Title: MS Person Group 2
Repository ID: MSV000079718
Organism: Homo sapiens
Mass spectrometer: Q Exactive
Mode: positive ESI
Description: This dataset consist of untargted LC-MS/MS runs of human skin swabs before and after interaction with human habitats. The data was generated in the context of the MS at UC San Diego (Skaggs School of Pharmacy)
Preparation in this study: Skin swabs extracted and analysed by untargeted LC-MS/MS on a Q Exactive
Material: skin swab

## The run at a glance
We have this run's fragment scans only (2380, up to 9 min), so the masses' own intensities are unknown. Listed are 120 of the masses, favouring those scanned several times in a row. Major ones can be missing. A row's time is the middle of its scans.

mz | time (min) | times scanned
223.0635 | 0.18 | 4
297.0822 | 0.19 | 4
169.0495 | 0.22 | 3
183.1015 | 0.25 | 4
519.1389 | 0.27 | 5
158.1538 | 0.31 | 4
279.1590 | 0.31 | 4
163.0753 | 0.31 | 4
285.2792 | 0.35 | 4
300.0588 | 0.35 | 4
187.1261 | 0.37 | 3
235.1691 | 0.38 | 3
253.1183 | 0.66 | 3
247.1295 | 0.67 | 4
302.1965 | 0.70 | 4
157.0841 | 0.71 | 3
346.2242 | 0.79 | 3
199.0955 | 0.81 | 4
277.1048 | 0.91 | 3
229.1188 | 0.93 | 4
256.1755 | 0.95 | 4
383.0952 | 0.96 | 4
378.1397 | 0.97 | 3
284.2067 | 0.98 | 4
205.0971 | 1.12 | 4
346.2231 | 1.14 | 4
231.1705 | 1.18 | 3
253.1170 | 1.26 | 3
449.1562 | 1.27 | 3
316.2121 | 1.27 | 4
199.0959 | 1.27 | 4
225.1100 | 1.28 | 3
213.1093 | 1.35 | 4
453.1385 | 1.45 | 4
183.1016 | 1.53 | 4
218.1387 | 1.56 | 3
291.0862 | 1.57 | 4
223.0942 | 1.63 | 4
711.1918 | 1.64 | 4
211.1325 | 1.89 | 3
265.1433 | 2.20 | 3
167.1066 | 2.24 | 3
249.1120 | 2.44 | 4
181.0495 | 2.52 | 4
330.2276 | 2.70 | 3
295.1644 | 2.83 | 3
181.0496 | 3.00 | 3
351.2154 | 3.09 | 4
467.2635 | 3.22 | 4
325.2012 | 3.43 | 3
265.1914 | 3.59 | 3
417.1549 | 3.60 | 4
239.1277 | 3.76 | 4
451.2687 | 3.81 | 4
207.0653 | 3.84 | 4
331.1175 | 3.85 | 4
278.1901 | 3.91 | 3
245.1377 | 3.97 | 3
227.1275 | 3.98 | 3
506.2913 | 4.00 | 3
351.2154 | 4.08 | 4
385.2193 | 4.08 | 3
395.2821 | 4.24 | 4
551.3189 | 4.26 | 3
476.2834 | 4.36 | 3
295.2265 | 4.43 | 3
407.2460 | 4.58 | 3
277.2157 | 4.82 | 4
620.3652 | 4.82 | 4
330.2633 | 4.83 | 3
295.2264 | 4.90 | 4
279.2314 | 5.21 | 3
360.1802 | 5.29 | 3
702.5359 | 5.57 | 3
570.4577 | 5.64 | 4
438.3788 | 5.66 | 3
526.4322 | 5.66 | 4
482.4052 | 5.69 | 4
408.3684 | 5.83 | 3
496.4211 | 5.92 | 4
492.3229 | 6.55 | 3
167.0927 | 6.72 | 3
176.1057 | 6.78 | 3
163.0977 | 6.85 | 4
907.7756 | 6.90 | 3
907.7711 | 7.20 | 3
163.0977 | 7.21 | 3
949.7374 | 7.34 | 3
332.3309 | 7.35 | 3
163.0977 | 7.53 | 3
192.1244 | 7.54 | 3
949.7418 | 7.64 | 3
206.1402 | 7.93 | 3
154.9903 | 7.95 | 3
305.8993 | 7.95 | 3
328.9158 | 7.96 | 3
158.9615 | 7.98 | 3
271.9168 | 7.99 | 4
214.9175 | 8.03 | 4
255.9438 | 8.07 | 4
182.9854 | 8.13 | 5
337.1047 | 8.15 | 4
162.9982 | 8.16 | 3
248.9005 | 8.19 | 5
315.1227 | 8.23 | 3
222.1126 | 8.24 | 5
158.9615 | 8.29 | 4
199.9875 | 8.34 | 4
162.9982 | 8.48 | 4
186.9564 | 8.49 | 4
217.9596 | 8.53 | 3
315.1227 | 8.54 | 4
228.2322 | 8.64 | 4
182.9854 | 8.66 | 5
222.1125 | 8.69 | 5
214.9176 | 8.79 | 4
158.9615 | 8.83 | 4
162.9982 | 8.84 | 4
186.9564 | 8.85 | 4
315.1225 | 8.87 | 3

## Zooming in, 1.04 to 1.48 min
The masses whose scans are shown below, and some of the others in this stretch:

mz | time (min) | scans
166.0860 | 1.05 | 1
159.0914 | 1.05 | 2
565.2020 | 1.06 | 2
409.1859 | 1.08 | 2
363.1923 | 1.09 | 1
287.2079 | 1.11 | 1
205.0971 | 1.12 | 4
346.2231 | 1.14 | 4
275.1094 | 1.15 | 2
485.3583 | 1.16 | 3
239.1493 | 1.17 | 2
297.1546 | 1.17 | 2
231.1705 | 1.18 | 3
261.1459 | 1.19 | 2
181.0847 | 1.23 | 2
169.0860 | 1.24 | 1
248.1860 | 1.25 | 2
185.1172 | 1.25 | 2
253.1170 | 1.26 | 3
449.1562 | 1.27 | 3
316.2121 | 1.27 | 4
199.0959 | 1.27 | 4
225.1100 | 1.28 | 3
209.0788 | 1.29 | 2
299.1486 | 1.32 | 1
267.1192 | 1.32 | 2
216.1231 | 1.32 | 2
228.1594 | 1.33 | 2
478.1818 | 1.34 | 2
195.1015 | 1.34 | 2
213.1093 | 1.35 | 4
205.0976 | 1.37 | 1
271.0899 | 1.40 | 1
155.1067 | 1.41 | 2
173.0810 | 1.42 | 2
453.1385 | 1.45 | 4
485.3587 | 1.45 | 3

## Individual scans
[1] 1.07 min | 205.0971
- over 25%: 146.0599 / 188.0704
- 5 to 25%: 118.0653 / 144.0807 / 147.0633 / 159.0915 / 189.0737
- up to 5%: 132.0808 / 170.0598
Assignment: Tryptophan, C11H12N2O2, [M+H]+, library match (level 2). SMILES OC(=O)C(N)Cc1c[nH]c2ccccc12 Could also be O=C(O)CNCc1c[nH]c2ccccc12. Class: Organoheterocyclic compounds > Indoles and derivatives.
Peaks:
- 118.0653 C8H8N+ (loss of C3H5NO2)
- 132.0808 C9H10N+ (loss of C2H3NO2)
- 144.0807 C10H10N+ (loss of CH3NO2)
- 146.0599 C9H8NO+ (loss of C2H5NO)
- 159.0915 C10H11N2+ (loss of CH2O2)
- 170.0598 C11H8NO+ (loss of H2O + NH3)
- 188.0704 C11H10NO2+ (loss of NH3)

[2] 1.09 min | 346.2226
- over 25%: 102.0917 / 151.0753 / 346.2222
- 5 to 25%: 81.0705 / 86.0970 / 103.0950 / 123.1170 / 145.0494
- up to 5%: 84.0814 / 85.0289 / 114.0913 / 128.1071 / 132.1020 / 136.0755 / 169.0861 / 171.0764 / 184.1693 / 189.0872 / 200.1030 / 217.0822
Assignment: Ion C17H32NO6+, likely [M+H]+ of C17H31NO6; structure open. This scan alone may not settle the call.
Peaks:
- 81.0705 C6H9+
- 84.0814 C5H10N+
- 85.0289 C4H5O2+
- 86.0970 C5H12N+
- 102.0917 C5H12NO+
- 114.0913 C6H12NO+
- 123.1170 C9H15+
- 132.1020 C6H14NO2+
- 145.0494 C6H9O4+
- 151.0753 C9H11O2+
- 346.2222 precursor
Ranked candidates for C17H31NO6 [M+H]+:
- CC1(C)CC(OC(=O)CCC(=O)OCCO)CC(C)(C)N1CCO (in silico), p=0.13
- CC1(C)CC(OCCOC(=O)CCC(=O)O)CC(C)(C)N1CCO (in silico), p=0.04
- other, p=0.83

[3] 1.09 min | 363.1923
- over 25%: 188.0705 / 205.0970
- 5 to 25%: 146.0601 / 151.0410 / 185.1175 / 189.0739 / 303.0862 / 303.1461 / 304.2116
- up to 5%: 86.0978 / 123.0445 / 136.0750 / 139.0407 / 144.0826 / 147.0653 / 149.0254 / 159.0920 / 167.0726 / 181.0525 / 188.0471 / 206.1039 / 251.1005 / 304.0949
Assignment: Ion formula probably C19H27N2O5+.
Peaks:
- 123.0445 C7H7O2+
- 146.0601 C9H8NO+
- 185.1175 C10H17O3+
- 188.0705 C11H10NO2+
- 205.0970 C11H13N2O2+

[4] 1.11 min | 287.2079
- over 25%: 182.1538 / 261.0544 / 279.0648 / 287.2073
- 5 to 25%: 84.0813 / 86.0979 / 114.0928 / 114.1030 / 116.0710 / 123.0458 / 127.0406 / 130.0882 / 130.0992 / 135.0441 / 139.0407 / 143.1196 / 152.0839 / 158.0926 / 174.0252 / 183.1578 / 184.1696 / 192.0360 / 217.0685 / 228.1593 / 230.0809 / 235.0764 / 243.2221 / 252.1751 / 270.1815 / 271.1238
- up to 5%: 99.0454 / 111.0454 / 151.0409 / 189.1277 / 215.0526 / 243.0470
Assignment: Mass differences fit NH3 to 270.1815. Fragments with one fitting formula: 158.0926 C6H12N3O2+, 116.0710 C5H10NO2+, 84.0813 C5H10N+.

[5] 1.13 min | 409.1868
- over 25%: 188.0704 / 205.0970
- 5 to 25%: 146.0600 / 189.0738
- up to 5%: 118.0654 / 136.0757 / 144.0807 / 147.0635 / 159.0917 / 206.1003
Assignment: Elutes with scan 1, and together they fit one molecule, C11H12N2O2, as [M+H]+ there and [2M+H]+ here. That would make the ion C22H25N4O4+.
Peaks:
- 146.0600 C9H8NO+
- 188.0704 C11H10NO2+
- 205.0970 C11H13N2O2+

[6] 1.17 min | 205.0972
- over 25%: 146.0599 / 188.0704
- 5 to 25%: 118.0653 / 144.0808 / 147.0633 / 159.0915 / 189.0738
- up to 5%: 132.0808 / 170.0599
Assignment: [M+H]+ of Tryptophan (C11H12N2O2); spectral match. NC(Cc1c[nH]c2ccccc12)C(=O)O Ambiguous: O=C(O)CNCc1c[nH]c2ccccc12 fits too. Belongs to Organoheterocyclic compounds > Indoles and derivatives.
Peaks:
- 118.0653 C8H8N+ (loss of C3H5NO2)
- 132.0808 C9H10N+ (loss of C2H3NO2)
- 144.0808 C10H10N+ (loss of CH3NO2)
- 146.0599 C9H8NO+ (loss of C2H5NO)
- 159.0915 C10H11N2+ (loss of CH2O2)
- 170.0599 C11H8NO+ (loss of H2O + NH3)
- 188.0704 C11H10NO2+ (loss of NH3)

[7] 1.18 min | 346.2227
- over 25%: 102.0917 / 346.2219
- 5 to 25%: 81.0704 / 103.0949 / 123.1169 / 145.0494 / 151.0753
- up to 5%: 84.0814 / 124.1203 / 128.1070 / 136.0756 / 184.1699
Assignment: Ion C17H32NO6+, likely [M+H]+ of C17H31NO6; structure open.
Peaks:
- 81.0704 C6H9+
- 102.0917 C5H12NO+
- 123.1169 C9H15+
- 128.1070 C7H14NO+
- 145.0494 C6H9O4+
- 151.0753 C9H11O2+
- 346.2219 precursor
Ranked candidates for C17H31NO6 [M+H]+:
- CC1(C)CC(OC(=O)CCC(=O)OCCO)CC(C)(C)N1CCO (in silico), p=0.16
- CC1(C)CC(OCCOC(=O)CCC(=O)O)CC(C)(C)N1CCO (in silico), p=0.05
- other, p=0.79

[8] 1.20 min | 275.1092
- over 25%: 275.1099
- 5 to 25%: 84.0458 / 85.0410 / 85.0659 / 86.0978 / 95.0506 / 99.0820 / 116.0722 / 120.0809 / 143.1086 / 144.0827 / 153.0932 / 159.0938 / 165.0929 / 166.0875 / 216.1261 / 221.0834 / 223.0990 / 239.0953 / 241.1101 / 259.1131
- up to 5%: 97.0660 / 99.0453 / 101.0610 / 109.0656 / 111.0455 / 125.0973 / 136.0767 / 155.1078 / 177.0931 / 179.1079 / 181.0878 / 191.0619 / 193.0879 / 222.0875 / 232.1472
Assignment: Fragments with one fitting formula: 109.0656 C7H9O+.

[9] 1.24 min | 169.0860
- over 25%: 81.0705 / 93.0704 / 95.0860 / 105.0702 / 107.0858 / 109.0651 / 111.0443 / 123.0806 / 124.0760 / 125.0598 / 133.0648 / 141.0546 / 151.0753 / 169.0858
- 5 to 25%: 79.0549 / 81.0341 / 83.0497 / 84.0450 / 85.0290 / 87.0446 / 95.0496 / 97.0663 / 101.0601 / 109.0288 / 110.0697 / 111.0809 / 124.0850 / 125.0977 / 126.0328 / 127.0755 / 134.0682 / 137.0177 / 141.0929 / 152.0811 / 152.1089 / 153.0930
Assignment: The ion is C9H13O3+.
Peaks:
- 79.0549 C6H7+ (loss of C3H6O3)
- 81.0341 C5H5O+ (loss of C4H8O2)
- 81.0705 C6H9+ (loss of C3H4O3)
- 83.0497 C5H7O+ (loss of C4H6O2)
- 85.0290 C4H5O2+ (loss of C5H8O)
- 87.0446 C4H7O2+ (loss of C5H6O)
- 93.0704 C7H9+ (loss of C2H4O3)
- 95.0496 C6H7O+ (loss of C3H6O2)
- 95.0860 C7H11+ (loss of C2H2O3)
- 101.0601 C5H9O2+ (loss of C4H4O)
- 105.0702 C8H9+ (loss of CH2O2 + H2O)
- 107.0858 C8H11+ (loss of CH2O3)
- 109.0288 C6H5O2+ (loss of C3H8O)
- 109.0651 C7H9O+ (loss of C2H4O2)
- 111.0443 C6H7O2+ (loss of C3H6O)
- 111.0809 C7H11O+ (loss of C2H2O2)
- 125.0598 C7H9O2+ (loss of C2H4O)
- 127.0755 C7H11O2+ (loss of C2H2O)
- 133.0648 C9H9O+ (loss of 2 H2O)
- 141.0546 C7H9O3+ (loss of C2H4)
- 151.0753 C9H11O2+ (loss of H2O)
- 169.0858 precursor

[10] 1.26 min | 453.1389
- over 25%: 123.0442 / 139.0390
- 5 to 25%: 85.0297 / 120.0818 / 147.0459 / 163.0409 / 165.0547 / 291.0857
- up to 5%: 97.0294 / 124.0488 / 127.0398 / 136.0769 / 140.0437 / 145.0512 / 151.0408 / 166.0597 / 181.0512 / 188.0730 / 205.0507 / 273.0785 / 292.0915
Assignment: Ion C21H25O11+, likely [M+H]+ of C21H24O11; structure open. Likely class: Flavonoids.
Peaks:
- 123.0442 C7H7O2+
- 139.0390 C7H7O3+
- 165.0547 C9H9O3+
- 291.0857 C15H15O6+
Ranked candidates for C21H24O11 [M+H]+:
- Catechin 7-O-glucopyranoside, OCC1OC(Oc2cc(O)c3c(c2)OC(c2ccc(O)c(O)c2)C(O)C3)C(O)C(O)C1O, p=0.50
- Catechin-5-O-glucoside, OCC1OC(Oc2cc(O)cc3c2CC(O)C(c2ccc(O)c(O)c2)O3)C(O)C(O)C1O, p=0.17
- Catechin 4'-O-glucopyranoside, OCC1OC(Oc2ccc(C3Oc4cc(O)cc(O)c4CC3O)cc2O)C(O)C(O)C1O, p=0.07
- Catechin 3'-glucoside, OCC1OC(Oc2cc(C3Oc4cc(O)cc(O)c4CC3O)ccc2O)C(O)C(O)C1O, p=0.05
- other, p=0.21

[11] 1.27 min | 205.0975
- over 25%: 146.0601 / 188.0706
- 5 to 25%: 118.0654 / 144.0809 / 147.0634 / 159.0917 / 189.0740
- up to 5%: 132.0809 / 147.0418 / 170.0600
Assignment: Tryptophan, C11H12N2O2, [M+H]+, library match (level 2). SMILES NC(Cc1c[nH]c2ccccc12)C(=O)O The spectrum does not separate it from O=C(O)CNCc1c[nH]c2ccccc12. Belongs to Organoheterocyclic compounds > Indoles and derivatives.
Peaks:
- 118.0654 C8H8N+ (loss of C3H5NO2)
- 132.0809 C9H10N+ (loss of C2H3NO2)
- 144.0809 C10H10N+ (loss of CH3NO2)
- 146.0601 C9H8NO+ (loss of C2H5NO)
- 159.0917 C10H11N2+ (loss of CH2O2)
- 170.0600 C11H8NO+ (loss of H2O + NH3)
- 188.0706 C11H10NO2+ (loss of NH3)

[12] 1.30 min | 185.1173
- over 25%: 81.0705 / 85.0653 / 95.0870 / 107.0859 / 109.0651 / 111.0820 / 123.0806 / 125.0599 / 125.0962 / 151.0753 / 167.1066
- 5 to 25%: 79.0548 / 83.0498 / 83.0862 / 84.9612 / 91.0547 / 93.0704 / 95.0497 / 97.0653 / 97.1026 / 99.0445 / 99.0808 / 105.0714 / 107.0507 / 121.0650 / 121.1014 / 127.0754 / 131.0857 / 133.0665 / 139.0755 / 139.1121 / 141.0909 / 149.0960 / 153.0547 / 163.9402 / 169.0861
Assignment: The ion is C10H17O3+.
Peaks:
- 79.0548 C6H7+
- 81.0705 C6H9+
- 83.0498 C5H7O+
- 83.0862 C6H11+
- 85.0653 C5H9O+
- 91.0547 C7H7+
- 93.0704 C7H9+ (loss of C3H8O3)
- 95.0497 C6H7O+ (loss of C4H10O2)
- 97.0653 C6H9O+ (loss of C4H8O2)
- 99.0445 C5H7O2+ (loss of C5H10O)
- 99.0808 C6H11O+ (loss of C4H6O2)
- 107.0859 C8H11+ (loss of C2H6O3)
- 109.0651 C7H9O+ (loss of C3H8O2)
- 121.0650 C8H9O+
- 121.1014 C9H13+ (loss of CH2O2 + H2O)
- 125.0599 C7H9O2+ (loss of C3H8O)
- 127.0754 C7H11O2+ (loss of C3H6O)
- 131.0857 C10H11+ (loss of 3 H2O)
- 139.0755 C8H11O2+ (loss of C2H6O)
- 139.1121 C9H15O+ (loss of CH2O2)
- 141.0909 C8H13O2+ (loss of C2H4O)
- 149.0960 C10H13O+ (loss of 2 H2O)
- 151.0753 C9H11O2+
- 167.1066 C10H15O2+ (loss of H2O)
- 169.0861 C9H13O3+ (loss of CH4)

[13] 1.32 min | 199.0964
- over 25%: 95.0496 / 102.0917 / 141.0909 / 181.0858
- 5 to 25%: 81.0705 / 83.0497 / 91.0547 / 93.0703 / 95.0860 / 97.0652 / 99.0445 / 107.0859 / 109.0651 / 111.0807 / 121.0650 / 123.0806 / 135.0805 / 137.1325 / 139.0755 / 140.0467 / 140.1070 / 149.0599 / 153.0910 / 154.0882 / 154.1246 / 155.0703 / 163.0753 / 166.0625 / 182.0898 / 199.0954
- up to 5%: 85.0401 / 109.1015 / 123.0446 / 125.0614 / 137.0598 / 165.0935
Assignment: Ion C10H15O4+, likely [M+H]+ of C10H14O4; structure open.
Peaks:
- 81.0705 C6H9+
- 83.0497 C5H7O+
- 91.0547 C7H7+
- 93.0703 C7H9+
- 95.0496 C6H7O+
- 95.0860 C7H11+
- 97.0652 C6H9O+
- 99.0445 C5H7O2+
- 107.0859 C8H11+ (loss of C2H4O4)
- 109.0651 C7H9O+ (loss of C3H6O3)
- 109.1015 C8H13+ (loss of C2H2O4)
- 111.0807 C7H11O+ (loss of C3H4O3)
- 121.0650 C8H9O+ (loss of C2H6O3)
- 123.0446 C7H7O2+ (loss of C3H8O2)
- 135.0805 C9H11O+ (loss of CH2O2 + H2O)
- 137.0598 C8H9O2+ (loss of C2H6O2)
- 139.0755 C8H11O2+ (loss of C2H4O2)
- 140.0467 C7H8O3+•
- 141.0909 C8H13O2+ (loss of C2H2O2)
- 149.0599 C9H9O2+
- 153.0910 C9H13O2+ (loss of CH2O2)
- 155.0703 C8H11O3+ (loss of C2H4O)
- 163.0753 C10H11O2+ (loss of 2 H2O)
- 181.0858 C10H13O3+ (loss of H2O)
- 199.0954 precursor

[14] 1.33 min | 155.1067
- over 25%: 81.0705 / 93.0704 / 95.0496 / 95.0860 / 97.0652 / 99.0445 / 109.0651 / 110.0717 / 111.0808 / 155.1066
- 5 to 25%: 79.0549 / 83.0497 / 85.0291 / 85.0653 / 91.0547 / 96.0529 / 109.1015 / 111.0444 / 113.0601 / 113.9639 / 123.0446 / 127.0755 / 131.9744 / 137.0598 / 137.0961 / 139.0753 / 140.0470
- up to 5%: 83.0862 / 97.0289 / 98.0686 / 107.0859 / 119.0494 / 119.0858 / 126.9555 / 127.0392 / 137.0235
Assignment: The ion is C9H15O2+.
Peaks:
- 79.0549 C6H7+ (loss of C3H8O2)
- 81.0705 C6H9+ (loss of C3H6O2)
- 83.0497 C5H7O+ (loss of C4H8O)
- 83.0862 C6H11+ (loss of C3H4O2)
- 85.0291 C4H5O2+ (loss of C5H10)
- 85.0653 C5H9O+ (loss of C4H6O)
- 91.0547 C7H7+
- 93.0704 C7H9+ (loss of C2H6O2)
- 95.0496 C6H7O+ (loss of C3H8O)
- 95.0860 C7H11+ (loss of C2H4O2)
- 97.0652 C6H9O+ (loss of C3H6O)
- 99.0445 C5H7O2+ (loss of C4H8)
- 107.0859 C8H11+ (loss of CH4O2)
- 109.0651 C7H9O+ (loss of C2H6O)
- 109.1015 C8H13+ (loss of CH2O2)
- 111.0444 C6H7O2+ (loss of C3H8)
- 111.0808 C7H11O+ (loss of C2H4O)
- 113.0601 C6H9O2+ (loss of C3H6)
- 119.0858 C9H11+ (loss of 2 H2O)
- 127.0755 C7H11O2+ (loss of C2H4)
- 137.0961 C9H13O+ (loss of H2O)
- 139.0753 C8H11O2+ (loss of CH4)
- 155.1066 precursor

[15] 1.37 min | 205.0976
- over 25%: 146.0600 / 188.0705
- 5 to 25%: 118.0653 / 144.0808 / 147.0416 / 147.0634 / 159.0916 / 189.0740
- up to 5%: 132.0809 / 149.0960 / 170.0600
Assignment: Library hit: Tryptophan; C11H12N2O2; [M+H]+; C(=O)(O)C(N)Cc1c[nH]c2ccccc12. The spectrum does not separate it from O=C(O)CNCc1c[nH]c2ccccc12. Belongs to Organoheterocyclic compounds > Indoles and derivatives.
Peaks:
- 118.0653 C8H8N+ (loss of C3H5NO2)
- 132.0809 C9H10N+ (loss of C2H3NO2)
- 144.0808 C10H10N+ (loss of CH3NO2)
- 146.0600 C9H8NO+ (loss of C2H5NO)
- 159.0916 C10H11N2+ (loss of CH2O2)
- 170.0600 C11H8NO+ (loss of H2O + NH3)
- 188.0705 C11H10NO2+ (loss of NH3)

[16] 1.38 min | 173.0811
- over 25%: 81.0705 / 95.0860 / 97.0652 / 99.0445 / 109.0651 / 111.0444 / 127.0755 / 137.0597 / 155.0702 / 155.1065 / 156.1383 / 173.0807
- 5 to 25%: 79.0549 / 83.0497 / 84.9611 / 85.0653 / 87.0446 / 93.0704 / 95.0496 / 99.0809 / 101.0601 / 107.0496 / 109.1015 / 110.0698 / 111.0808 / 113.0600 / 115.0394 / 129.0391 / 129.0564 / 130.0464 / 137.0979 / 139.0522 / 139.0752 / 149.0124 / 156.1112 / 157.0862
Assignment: The ion is C8H13O4+.
Peaks:
- 79.0549 C6H7+ (loss of C2H6O4)
- 81.0705 C6H9+ (loss of C2H4O4)
- 83.0497 C5H7O+ (loss of C3H6O3)
- 85.0653 C5H9O+ (loss of C3H4O3)
- 87.0446 C4H7O2+ (loss of C4H6O2)
- 93.0704 C7H9+ (loss of CH4O4)
- 95.0496 C6H7O+ (loss of C2H6O3)
- 95.0860 C7H11+ (loss of CH2O4)
- 97.0652 C6H9O+ (loss of C2H4O3)
- 99.0445 C5H7O2+ (loss of C3H6O2)
- 99.0809 C6H11O+ (loss of C2H2O3)
- 101.0601 C5H9O2+ (loss of C3H4O2)
- 107.0496 C7H7O+
- 109.0651 C7H9O+ (loss of CH2O2 + H2O)
- 111.0444 C6H7O2+ (loss of C2H6O2)
- 111.0808 C7H11O+ (loss of CH2O3)
- 113.0600 C6H9O2+ (loss of C2H4O2)
- 115.0394 C5H7O3+ (loss of C3H6O)
- 127.0755 C7H11O2+ (loss of CH2O2)
- 137.0597 C8H9O2+ (loss of 2 H2O)
- 155.0702 C8H11O3+ (loss of H2O)
- 173.0807 precursor

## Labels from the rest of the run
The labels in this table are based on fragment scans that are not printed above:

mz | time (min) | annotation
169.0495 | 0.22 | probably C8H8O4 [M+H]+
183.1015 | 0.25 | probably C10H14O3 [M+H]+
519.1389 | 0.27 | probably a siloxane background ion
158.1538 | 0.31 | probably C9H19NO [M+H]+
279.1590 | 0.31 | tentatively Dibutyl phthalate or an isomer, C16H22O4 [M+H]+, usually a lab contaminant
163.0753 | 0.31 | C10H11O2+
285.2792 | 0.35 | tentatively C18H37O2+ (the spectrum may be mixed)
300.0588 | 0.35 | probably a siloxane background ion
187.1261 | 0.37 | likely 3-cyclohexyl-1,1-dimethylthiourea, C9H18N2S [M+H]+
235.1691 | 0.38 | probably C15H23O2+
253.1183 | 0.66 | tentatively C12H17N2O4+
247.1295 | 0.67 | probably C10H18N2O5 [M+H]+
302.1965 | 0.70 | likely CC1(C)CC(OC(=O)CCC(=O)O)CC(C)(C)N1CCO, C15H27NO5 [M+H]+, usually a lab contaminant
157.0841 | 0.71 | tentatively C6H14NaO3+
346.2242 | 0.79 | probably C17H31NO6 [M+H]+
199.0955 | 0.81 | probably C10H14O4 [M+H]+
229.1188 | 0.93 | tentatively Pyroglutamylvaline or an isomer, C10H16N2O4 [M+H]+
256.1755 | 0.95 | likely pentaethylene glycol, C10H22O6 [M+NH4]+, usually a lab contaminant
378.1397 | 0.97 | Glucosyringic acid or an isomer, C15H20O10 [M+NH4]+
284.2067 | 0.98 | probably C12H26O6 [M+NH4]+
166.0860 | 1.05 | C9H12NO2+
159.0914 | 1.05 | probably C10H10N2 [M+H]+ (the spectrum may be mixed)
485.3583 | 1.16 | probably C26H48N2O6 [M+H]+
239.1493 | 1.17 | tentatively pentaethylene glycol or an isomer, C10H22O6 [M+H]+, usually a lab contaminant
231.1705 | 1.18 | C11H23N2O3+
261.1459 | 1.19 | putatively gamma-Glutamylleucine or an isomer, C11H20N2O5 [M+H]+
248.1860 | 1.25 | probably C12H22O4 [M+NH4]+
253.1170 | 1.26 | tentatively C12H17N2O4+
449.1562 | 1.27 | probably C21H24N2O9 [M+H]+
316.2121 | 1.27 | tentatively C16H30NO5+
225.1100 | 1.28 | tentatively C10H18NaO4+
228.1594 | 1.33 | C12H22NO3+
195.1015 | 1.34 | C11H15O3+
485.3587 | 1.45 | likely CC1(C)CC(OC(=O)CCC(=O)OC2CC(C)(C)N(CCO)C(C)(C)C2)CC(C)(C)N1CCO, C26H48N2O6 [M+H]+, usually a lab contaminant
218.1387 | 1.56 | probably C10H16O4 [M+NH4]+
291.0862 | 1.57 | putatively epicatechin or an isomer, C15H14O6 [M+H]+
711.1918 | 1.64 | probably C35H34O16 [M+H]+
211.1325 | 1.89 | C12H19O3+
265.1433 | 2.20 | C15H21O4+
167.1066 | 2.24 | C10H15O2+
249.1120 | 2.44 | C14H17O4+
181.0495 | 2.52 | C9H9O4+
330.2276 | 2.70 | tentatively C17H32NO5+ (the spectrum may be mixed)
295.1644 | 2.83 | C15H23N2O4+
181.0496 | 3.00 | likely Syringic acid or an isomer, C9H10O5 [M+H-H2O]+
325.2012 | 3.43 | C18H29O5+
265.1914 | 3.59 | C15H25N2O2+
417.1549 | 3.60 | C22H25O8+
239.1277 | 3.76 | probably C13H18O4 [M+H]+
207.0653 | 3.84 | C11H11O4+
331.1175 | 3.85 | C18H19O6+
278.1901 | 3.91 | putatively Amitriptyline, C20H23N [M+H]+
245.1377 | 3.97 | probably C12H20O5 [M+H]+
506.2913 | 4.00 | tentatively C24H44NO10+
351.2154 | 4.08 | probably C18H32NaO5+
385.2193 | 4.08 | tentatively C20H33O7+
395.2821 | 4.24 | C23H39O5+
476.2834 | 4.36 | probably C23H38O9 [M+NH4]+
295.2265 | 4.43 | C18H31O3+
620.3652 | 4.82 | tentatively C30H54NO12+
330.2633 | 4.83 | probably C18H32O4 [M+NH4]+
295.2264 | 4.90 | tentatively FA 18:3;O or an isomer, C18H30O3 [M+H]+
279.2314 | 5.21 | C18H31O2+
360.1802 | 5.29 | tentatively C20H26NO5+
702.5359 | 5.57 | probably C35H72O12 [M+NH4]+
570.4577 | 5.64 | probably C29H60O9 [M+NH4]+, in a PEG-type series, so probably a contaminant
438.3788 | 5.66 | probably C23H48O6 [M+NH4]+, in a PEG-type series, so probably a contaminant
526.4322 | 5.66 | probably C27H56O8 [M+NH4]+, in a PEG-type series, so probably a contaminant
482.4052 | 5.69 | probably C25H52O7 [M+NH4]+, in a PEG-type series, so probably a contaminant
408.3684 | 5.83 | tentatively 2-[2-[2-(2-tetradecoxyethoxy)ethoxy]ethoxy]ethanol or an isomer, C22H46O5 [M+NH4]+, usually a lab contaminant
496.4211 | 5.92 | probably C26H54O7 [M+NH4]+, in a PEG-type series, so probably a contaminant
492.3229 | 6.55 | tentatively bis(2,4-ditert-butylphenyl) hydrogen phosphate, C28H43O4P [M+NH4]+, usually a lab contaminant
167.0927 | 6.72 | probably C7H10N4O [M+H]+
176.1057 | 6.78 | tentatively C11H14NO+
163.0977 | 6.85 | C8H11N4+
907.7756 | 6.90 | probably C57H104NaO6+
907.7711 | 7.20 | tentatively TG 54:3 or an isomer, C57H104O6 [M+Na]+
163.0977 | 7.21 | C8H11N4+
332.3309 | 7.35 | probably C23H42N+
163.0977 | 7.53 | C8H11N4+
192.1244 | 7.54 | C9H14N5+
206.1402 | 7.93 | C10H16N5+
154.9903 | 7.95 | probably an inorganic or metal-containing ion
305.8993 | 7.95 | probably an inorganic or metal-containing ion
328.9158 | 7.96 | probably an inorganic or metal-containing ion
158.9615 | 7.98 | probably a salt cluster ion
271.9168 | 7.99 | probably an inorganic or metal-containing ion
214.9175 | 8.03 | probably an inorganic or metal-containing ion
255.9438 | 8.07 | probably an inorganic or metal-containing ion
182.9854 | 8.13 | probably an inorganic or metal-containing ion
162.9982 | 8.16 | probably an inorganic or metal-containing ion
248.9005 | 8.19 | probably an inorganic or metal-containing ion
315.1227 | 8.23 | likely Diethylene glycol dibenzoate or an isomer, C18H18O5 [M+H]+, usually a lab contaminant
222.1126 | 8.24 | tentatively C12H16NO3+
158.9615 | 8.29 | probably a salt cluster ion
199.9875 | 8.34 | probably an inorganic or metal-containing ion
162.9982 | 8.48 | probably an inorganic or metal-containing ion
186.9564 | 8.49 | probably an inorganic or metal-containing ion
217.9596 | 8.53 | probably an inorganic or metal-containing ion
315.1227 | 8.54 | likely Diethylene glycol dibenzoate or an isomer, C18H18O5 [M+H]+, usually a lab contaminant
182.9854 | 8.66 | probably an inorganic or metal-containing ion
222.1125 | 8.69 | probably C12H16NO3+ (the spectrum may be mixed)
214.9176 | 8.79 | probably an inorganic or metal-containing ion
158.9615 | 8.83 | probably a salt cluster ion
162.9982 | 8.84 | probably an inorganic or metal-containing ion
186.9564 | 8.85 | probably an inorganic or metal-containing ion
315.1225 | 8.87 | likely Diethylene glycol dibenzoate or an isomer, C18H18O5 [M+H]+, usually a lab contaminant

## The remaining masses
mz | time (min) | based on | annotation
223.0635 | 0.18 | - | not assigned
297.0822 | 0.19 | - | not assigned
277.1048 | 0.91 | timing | probably [M+K]+ of the molecule that gives 256.1755 (likely pentaethylene glycol), usually a lab contaminant
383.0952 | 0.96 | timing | probably [M+Na]+ of the molecule that gives 378.1397 (Glucosyringic acid or an isomer)
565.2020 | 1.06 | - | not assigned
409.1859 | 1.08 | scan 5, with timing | probably [2M+H]+ of the molecule that gives 205.0971 (putatively Tryptophan or an isomer)
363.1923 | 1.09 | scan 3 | tentatively C19H27N2O5+
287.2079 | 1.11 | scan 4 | not assigned
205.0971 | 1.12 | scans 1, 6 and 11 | putatively Tryptophan or an isomer, C11H12N2O2 [M+H]+
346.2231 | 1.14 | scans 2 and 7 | probably C17H31NO6 [M+H]+
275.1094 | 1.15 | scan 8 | not assigned
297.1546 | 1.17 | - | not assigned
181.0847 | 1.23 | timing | probably [M+H-H2O]+ of the molecule that gives 199.0959 (C10H14O4)
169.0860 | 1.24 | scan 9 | C9H13O3+
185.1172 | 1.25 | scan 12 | C10H17O3+
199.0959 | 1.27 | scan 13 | probably C10H14O4 [M+H]+
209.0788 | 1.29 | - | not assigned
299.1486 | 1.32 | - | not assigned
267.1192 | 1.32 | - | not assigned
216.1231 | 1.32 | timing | probably [M+NH4]+ of the molecule that gives 199.0959 (C10H14O4)
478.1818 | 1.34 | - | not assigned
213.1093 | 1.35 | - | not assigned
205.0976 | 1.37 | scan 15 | putatively Tryptophan or an isomer, C11H12N2O2 [M+H]+
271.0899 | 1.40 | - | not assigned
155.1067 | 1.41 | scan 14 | C9H15O2+
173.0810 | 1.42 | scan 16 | C8H13O4+
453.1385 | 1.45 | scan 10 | probably C21H24O11 [M+H]+
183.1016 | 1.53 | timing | probably [M+H-H2O]+ of the molecule that gives 218.1387 (C10H16O4)
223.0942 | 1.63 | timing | probably [M+Na]+ of the molecule that gives 218.1387 (C10H16O4)
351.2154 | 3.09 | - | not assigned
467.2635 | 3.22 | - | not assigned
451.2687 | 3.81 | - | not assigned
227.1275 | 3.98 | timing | probably [M+H-H2O]+ of the molecule that gives 245.1377 (C12H20O5)
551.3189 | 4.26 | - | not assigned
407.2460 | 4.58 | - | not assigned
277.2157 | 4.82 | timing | probably [M+H-H2O]+ of the molecule that gives 295.2264 (tentatively FA 18:3;O or an isomer)
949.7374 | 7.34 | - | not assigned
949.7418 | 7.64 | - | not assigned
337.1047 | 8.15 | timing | probably [M+Na]+ of the molecule that gives 315.1227 (likely Diethylene glycol dibenzoate or an isomer), usually a lab contaminant
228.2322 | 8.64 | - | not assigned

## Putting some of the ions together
- At 0.95 min, 2 masses probably come from one molecule, likely pentaethylene glycol (C10H22O6), usually a lab contaminant: 256.1755 [M+NH4]+ and 277.1048 [M+K]+.
- At 0.97 min, 2 masses probably come from one molecule, Glucosyringic acid or an isomer (C15H20O10): 378.1397 [M+NH4]+ and 383.0952 [M+Na]+.
- At 1.12 min, 2 masses probably come from one molecule, putatively Tryptophan or an isomer (C11H12N2O2): 205.0971 [M+H]+ and 409.1859 [2M+H]+.
- At 1.27 min, 3 masses probably come from one molecule, C10H14O4: 199.0959 [M+H]+, 216.1231 [M+NH4]+ and 181.0847 [M+H-H2O]+.
- At 1.56 min, 3 masses probably come from one molecule, C10H16O4: 218.1387 [M+NH4]+, 223.0942 [M+Na]+ and 183.1016 [M+H-H2O]+.
- At 3.97 min, 2 masses probably come from one molecule, C12H20O5: 245.1377 [M+H]+ and 227.1275 [M+H-H2O]+.
- At 4.90 min, 2 masses probably come from one molecule, tentatively FA 18:3;O or an isomer (C18H30O3): 295.2264 [M+H]+ and 277.2157 [M+H-H2O]+.
- At 8.23 min, 2 masses probably come from one molecule, likely Diethylene glycol dibenzoate or an isomer (C18H18O5), usually a lab contaminant: 315.1227 [M+H]+ and 337.1047 [M+Na]+.